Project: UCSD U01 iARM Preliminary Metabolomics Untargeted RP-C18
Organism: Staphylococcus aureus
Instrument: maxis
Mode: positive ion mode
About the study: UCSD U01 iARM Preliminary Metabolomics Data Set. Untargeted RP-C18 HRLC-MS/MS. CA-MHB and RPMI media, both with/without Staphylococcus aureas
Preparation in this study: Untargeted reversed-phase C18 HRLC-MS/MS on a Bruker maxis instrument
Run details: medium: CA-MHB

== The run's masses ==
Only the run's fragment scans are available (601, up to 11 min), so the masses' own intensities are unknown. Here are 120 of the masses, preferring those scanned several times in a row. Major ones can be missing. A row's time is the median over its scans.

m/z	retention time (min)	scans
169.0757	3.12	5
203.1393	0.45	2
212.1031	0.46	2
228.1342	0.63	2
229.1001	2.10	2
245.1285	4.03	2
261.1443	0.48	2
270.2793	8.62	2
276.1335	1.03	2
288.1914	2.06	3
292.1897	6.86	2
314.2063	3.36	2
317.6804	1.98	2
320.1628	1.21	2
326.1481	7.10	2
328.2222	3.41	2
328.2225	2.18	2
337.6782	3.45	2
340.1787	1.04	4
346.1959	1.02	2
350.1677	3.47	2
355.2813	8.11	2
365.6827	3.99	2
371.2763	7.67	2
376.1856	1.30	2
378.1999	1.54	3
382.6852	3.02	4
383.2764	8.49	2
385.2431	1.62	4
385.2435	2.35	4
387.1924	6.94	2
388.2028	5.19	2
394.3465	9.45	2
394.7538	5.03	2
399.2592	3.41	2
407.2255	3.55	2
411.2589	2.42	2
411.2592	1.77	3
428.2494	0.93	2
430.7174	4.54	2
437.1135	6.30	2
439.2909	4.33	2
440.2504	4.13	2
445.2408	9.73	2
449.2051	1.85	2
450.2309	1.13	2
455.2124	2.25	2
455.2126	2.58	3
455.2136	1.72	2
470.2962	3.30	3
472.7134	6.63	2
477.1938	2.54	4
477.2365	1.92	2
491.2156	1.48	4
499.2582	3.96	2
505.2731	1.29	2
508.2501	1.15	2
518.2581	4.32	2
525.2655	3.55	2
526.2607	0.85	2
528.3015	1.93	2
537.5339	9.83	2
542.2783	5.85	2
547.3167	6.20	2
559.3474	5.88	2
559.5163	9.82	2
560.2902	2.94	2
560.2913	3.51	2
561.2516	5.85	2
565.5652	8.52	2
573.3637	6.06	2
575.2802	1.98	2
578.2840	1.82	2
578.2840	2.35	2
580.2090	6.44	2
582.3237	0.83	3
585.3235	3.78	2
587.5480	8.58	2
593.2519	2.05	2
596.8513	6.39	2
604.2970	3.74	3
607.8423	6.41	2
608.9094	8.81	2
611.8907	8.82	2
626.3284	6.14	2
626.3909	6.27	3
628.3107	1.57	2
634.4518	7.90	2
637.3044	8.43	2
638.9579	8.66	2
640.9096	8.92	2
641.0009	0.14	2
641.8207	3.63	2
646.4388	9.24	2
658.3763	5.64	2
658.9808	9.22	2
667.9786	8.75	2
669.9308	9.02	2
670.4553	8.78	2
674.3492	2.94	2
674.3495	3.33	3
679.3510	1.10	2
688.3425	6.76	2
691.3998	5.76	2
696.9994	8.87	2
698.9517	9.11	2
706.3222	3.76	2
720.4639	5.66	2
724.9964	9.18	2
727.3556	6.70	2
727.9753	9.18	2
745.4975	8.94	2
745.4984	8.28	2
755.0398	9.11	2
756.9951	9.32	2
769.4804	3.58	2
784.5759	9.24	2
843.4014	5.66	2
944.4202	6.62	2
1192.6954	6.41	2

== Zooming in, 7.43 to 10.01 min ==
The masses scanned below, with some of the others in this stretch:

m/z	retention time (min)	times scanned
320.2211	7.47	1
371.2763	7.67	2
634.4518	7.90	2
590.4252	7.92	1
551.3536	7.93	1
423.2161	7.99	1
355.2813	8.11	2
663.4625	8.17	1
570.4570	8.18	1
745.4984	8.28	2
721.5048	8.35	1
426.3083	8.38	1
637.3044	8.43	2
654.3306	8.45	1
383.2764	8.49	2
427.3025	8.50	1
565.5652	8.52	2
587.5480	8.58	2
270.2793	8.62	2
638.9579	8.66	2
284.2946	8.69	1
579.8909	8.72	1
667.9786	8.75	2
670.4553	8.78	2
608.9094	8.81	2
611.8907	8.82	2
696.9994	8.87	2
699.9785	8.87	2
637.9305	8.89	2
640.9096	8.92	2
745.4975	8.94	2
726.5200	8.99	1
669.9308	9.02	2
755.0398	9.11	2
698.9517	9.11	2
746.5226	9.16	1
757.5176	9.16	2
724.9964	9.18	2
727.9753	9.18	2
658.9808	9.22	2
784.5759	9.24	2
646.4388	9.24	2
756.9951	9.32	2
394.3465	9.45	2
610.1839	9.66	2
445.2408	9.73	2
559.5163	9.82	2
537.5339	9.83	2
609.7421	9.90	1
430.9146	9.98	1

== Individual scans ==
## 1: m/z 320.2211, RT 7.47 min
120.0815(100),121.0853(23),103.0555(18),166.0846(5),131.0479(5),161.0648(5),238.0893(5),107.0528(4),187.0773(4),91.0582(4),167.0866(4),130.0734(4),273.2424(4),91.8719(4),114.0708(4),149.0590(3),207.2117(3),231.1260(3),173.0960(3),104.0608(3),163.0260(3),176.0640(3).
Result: Level 3: C19H29NO3 | [M+H]+ | Phe-C10:0 or isomer | CCCCCCCCCC(=O)NC(Cc1ccccc1)C(=O)O.
Fragment ions:
- 103.0555 C8H7+
- 120.0815 C8H10N+
- 131.0479 C9H7O+ (loss of C10H23NO2)
- 149.0590 C9H9O2+ (loss of C10H21NO)
- 167.0866 C13H11+

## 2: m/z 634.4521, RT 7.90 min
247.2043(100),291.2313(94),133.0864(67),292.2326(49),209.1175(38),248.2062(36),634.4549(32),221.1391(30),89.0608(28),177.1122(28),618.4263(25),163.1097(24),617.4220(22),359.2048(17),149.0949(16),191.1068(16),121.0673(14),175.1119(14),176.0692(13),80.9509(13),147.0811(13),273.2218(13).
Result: The ion is C33H64NO10+. Estimated probability 1.00. Likely class: Phenol ethers.
Fragment ions:
- 89.0608 C4H9O2+
- 133.0864 C6H13O3+
- 147.0811 C10H11O+
- 149.0949 C10H13O+
- 175.1119 C12H15O+
- 177.1122 C8H17O4+
- 191.1068 C12H15O2+
- 209.1175 C12H17O3+
- 221.1391 C10H21O5+
- 247.2043 C17H27O+
- 273.2218 C19H29O+
- 291.2313 C19H31O2+
- 359.2048 C18H31O7+
- 617.4220 C33H61O10+ (loss of NH3)
- 618.4263 C32H60NO10+ (loss of CH4)
- 634.4549 C33H64NO10+ precursor

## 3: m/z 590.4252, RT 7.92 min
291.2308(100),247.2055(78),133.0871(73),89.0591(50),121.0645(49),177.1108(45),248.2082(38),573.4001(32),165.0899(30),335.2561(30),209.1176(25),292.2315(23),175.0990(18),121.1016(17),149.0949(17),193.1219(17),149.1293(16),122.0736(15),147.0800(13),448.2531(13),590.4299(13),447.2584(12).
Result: Tentatively CCCCCCCCCc1ccc(OCCOCCOCCOCCOCCOCCOCCOCCO)cc1 or a related isomer (C31H56O9, [M+NH4]+). Estimated probability 0.52. Likely class: Benzene and substituted derivatives.
Possible structures for C31H56O9 [M+NH4]+ (probability):
- 19% CCCCCCC(C)(C)c1ccc(OCCOCCOCCOCCOCCOCCOCCOCCO)cc1
- 19% CCCCCCCCCc1ccc(OCCOCCOCCOCCOCCOCCOCCOCCO)cc1
- 62% none of these
Fragment ions:
- 121.0645 C8H9O+
- 121.1016 C9H13+
- 147.0800 C10H11O+
- 149.0949 C10H13O+
- 165.0899 C10H13O2+
- 193.1219 C12H17O2+
- 209.1176 C12H17O3+
- 247.2055 C17H27O+
- 291.2308 C19H31O2+
- 447.2584 C22H39O9+ (loss of C9H21N)
- 448.2531 C21H38NO9+ (loss of C10H22)
- 573.4001 C31H57O9+ (loss of NH3)
- 590.4299 C31H60NO9+ precursor

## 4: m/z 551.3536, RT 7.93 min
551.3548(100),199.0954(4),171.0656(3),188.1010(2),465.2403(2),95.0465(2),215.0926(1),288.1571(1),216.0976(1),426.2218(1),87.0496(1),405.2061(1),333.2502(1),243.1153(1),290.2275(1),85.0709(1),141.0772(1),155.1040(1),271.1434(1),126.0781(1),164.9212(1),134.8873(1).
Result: Ion formula probably C29H52NaO8+. This ion alone may not settle the call.

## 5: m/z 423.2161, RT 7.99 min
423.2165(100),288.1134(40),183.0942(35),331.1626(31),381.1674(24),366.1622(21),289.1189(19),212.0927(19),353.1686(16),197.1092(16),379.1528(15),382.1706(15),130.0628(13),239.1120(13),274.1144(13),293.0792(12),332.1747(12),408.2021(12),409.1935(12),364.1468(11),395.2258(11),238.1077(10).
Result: Likely formula C27H26N4O ([M+H]+, ion C27H27N4O+). A better scan would help confirm this. Estimated probability 0.81.
Fragment ions:
- 183.0942 C12H11N2+
- 197.1092 C13H13N2+
- 288.1134 C18H14N3O+ (loss of C9H13N)
- 332.1747 C21H22N3O+ (loss of C6H5N)
- 353.1686 C24H21N2O+ (loss of C3H6N2)
- 364.1468 C24H18N3O+ (loss of C3H9N)
- 366.1622 C24H20N3O+ (loss of C3H7N)
- 379.1528 C24H19N4O+ (loss of C3H8)
- 395.2258 C26H27N4+ (loss of CO)
- 423.2165 C27H27N4O+ precursor

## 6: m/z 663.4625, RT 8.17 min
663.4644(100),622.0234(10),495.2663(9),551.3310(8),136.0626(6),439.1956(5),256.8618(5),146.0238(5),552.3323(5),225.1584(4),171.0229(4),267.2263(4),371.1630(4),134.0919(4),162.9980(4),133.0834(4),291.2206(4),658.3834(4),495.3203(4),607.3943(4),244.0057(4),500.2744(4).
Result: Ion formula probably C33H68NaO11+. This ion alone may not settle the call.

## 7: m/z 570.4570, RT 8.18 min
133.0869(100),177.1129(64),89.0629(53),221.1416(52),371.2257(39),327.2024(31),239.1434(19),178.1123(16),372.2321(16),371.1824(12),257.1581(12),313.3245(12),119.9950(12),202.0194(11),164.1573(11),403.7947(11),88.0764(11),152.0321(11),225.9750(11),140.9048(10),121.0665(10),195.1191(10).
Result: Ion formula probably C29H64NO9+. Estimated probability 0.58.
Fragment ions:
- 121.0665 C8H9O+
- 133.0869 C6H13O3+
- 177.1129 C8H17O4+
- 195.1191 C15H15+
- 239.1434 C17H19O+
- 327.2024 C14H31O8+
- 371.2257 C16H35O9+ (loss of C13H29N)

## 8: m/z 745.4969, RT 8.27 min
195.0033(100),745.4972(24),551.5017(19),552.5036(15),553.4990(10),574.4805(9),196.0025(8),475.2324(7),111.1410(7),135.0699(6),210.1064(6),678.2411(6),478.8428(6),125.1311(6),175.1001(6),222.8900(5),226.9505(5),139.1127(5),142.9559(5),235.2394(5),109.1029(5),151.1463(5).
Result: Likely formula C38H75O10P ([M+Na]+, ion C38H75NaO10P+). Estimated probability 0.89. Likely class: Glycerophospholipids.
Fragment ions:
- 109.1029 C8H13+
- 125.1311 C9H17+
- 139.1127 C9H15O+
- 195.0033 C3H9NaO6P+
- 745.4972 C38H75NaO10P+ precursor

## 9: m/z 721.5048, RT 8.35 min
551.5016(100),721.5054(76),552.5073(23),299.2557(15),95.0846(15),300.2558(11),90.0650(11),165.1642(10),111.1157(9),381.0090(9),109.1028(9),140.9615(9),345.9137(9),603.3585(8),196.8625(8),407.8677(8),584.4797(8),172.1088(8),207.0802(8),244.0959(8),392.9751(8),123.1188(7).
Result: Ion formula probably C38H74O10P+. Estimated probability 0.58.
Possible structures for C38H73O10P [M+H]+ (probability):
- 33% CCCCCCCCCCCCCCCC(=O)OCC(COP(=O)(O)OCC(=O)CO)OC(=O)CCCCCCCCCCCCCCC
- 67% none of these
Fragment ions:
- 95.0846 C7H11+
- 109.1028 C8H13+
- 111.1157 C8H15+
- 123.1188 C9H15+
- 165.1642 C12H21+
- 299.2557 C18H35O3+
- 721.5054 C38H74O10P+ precursor

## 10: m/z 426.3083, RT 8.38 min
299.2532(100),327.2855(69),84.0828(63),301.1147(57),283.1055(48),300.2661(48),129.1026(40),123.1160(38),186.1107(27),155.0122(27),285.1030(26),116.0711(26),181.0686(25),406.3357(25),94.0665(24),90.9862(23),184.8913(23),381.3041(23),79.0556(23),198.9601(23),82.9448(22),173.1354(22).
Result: By mass alone: 116.0711 C5H10NO2+, 94.0665 C6H8N+, 84.0828 C5H10N+, 79.0556 C6H7+. No confident formula. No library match.

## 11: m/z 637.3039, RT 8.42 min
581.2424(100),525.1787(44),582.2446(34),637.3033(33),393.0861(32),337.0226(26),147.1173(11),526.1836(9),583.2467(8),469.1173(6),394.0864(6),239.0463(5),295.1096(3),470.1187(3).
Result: Ion formula probably C33H51O8P2+. Estimated probability 0.58.
Fragment ions:
- 147.1173 C11H15+
- 393.0861 C15H23O8P2+
- 469.1173 C21H27O8P2+ (loss of C12H24)
- 525.1787 C25H35O8P2+ (loss of C8H16)
- 581.2424 C29H43O8P2+ (loss of C4H8)
- 637.3033 C33H51O8P2+ precursor

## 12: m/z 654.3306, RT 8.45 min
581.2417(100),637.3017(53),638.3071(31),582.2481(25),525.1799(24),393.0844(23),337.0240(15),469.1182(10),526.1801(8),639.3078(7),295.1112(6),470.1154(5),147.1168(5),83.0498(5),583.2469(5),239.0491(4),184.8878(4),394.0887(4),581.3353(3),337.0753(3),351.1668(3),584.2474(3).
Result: Neutral losses: NH3 to 637.3017. Formula candidates: C36H48NO10+, score 0.30; C42H44N3O4+, score 0.15. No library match.

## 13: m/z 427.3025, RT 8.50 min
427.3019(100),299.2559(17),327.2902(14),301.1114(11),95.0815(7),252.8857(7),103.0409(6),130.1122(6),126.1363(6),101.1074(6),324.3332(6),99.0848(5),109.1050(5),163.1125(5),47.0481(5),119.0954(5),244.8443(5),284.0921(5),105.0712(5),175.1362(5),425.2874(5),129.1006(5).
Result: By mass alone: 101.1074 C5H13N2+, 47.0481 C2H7O+. No confident formula. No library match.

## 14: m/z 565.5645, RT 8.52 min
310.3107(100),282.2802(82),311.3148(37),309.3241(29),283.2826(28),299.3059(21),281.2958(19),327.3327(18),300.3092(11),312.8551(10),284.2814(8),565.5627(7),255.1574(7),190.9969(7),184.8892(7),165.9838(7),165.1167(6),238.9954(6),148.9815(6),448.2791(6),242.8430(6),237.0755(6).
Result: Tentatively N-[2-(hexadecanoylamino)ethyl]octadecanamide, CCCCCCCCCCCCCCCCCC(=O)NCCNC(=O)CCCCCCCCCCCCCCC or a related isomer (C36H72N2O2, [M+H]+). A better scan would help confirm this. Estimated probability 0.69.
Fragment ions:
- 281.2958 C18H37N2+
- 282.2802 C18H36NO+
- 299.3059 C18H39N2O+
- 309.3241 C20H41N2+
- 310.3107 C20H40NO+
- 565.5627 C36H73N2O2+ precursor

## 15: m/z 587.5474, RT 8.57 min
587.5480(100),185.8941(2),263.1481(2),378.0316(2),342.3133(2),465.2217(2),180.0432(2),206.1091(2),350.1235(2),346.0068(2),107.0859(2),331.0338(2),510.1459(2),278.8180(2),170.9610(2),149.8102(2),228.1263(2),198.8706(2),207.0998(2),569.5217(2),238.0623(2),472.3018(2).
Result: Comes out with scan 14, and together they fit one molecule, C36H72N2O2, as [M+H]+ there and [M+Na]+ here. The ion is then C36H72N2NaO2+.

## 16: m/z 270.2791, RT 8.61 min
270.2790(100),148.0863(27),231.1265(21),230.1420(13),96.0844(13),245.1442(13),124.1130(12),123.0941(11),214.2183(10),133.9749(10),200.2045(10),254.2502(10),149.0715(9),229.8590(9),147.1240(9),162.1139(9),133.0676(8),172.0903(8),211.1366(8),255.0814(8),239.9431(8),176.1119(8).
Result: Neutral losses: C4H8 to 214.2183. No confident formula. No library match.

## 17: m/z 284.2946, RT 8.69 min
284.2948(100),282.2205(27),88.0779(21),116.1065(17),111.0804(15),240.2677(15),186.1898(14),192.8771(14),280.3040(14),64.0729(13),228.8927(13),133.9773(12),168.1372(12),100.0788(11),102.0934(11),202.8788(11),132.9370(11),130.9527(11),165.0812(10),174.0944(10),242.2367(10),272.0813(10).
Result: Ion formula probably C18H38NO+. Some main peaks are unassigned, so the spectrum may be mixed.

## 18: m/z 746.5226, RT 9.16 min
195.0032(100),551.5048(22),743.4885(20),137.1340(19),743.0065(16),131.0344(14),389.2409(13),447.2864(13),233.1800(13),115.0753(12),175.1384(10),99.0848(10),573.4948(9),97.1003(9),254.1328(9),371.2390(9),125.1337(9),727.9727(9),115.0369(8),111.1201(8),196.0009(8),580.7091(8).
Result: By mass alone: 137.1340 C10H17+, 125.1337 C9H17+, 97.1003 C7H13+. No confident formula. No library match.

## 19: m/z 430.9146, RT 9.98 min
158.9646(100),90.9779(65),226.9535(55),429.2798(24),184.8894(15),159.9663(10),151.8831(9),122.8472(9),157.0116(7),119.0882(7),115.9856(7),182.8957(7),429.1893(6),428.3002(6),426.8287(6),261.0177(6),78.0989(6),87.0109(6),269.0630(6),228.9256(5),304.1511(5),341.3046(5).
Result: Reads as salt cluster ion. Estimated probability 0.80.

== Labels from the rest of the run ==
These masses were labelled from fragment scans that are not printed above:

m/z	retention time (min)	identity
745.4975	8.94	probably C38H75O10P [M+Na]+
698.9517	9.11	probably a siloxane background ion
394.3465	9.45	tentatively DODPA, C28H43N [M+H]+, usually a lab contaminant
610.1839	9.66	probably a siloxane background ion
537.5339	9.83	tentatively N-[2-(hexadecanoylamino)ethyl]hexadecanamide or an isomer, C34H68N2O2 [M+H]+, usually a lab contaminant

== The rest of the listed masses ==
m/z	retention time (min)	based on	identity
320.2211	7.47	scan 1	tentatively Phe-C10:0 or an isomer, C19H29NO3 [M+H]+
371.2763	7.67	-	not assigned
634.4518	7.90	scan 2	C33H64NO10+
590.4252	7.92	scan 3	tentatively CCCCCCCCCc1ccc(OCCOCCOCCOCCOCCOCCOCCOCCO)cc1 or an isomer, C31H56O9 [M+NH4]+, usually a lab contaminant
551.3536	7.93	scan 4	tentatively C29H52NaO8+
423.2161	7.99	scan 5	probably C27H26N4O [M+H]+
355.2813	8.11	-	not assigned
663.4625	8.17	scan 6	tentatively C33H68NaO11+
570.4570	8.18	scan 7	tentatively C29H64NO9+
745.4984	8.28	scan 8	probably C38H75O10P [M+Na]+
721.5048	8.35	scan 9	tentatively C38H74O10P+
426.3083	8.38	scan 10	not assigned
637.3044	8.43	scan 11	tentatively C33H51O8P2+
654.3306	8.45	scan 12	not assigned
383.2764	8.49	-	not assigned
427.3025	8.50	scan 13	not assigned
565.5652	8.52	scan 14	tentatively N-[2-(hexadecanoylamino)ethyl]octadecanamide or an isomer, C36H72N2O2 [M+H]+, usually a lab contaminant
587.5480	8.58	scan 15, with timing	probably [M+Na]+ of the molecule that gives 565.5652 (tentatively N-[2-(hexadecanoylamino)ethyl]octadecanamide or an isomer), usually a lab contaminant
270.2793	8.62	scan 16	not assigned
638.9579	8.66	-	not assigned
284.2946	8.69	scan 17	tentatively C18H38NO+ (the spectrum may be mixed)
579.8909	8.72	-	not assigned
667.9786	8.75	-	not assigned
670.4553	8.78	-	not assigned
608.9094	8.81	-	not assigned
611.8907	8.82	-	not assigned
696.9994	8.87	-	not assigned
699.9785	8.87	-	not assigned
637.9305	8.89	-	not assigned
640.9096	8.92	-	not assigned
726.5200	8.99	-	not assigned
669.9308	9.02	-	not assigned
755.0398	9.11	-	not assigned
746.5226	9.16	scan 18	not assigned
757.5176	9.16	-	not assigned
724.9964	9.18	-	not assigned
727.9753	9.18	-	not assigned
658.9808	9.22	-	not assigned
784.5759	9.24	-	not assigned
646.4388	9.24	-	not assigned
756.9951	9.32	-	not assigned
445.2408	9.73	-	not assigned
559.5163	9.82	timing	probably [M+Na]+ of the molecule that gives 537.5339 (tentatively N-[2-(hexadecanoylamino)ethyl]hexadecanamide or an isomer), usually a lab contaminant
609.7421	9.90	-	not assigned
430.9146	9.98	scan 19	probably a salt cluster ion

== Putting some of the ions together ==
- At 8.52 min, 2 masses probably come from one molecule, tentatively N-[2-(hexadecanoylamino)ethyl]octadecanamide or an isomer (C36H72N2O2), usually a lab contaminant: 565.5652 [M+H]+ and 587.5480 [M+Na]+.
- At 9.83 min, 2 masses probably come from one molecule, tentatively N-[2-(hexadecanoylamino)ethyl]hexadecanamide or an isomer (C34H68N2O2), usually a lab contaminant: 537.5339 [M+H]+ and 559.5163 [M+Na]+.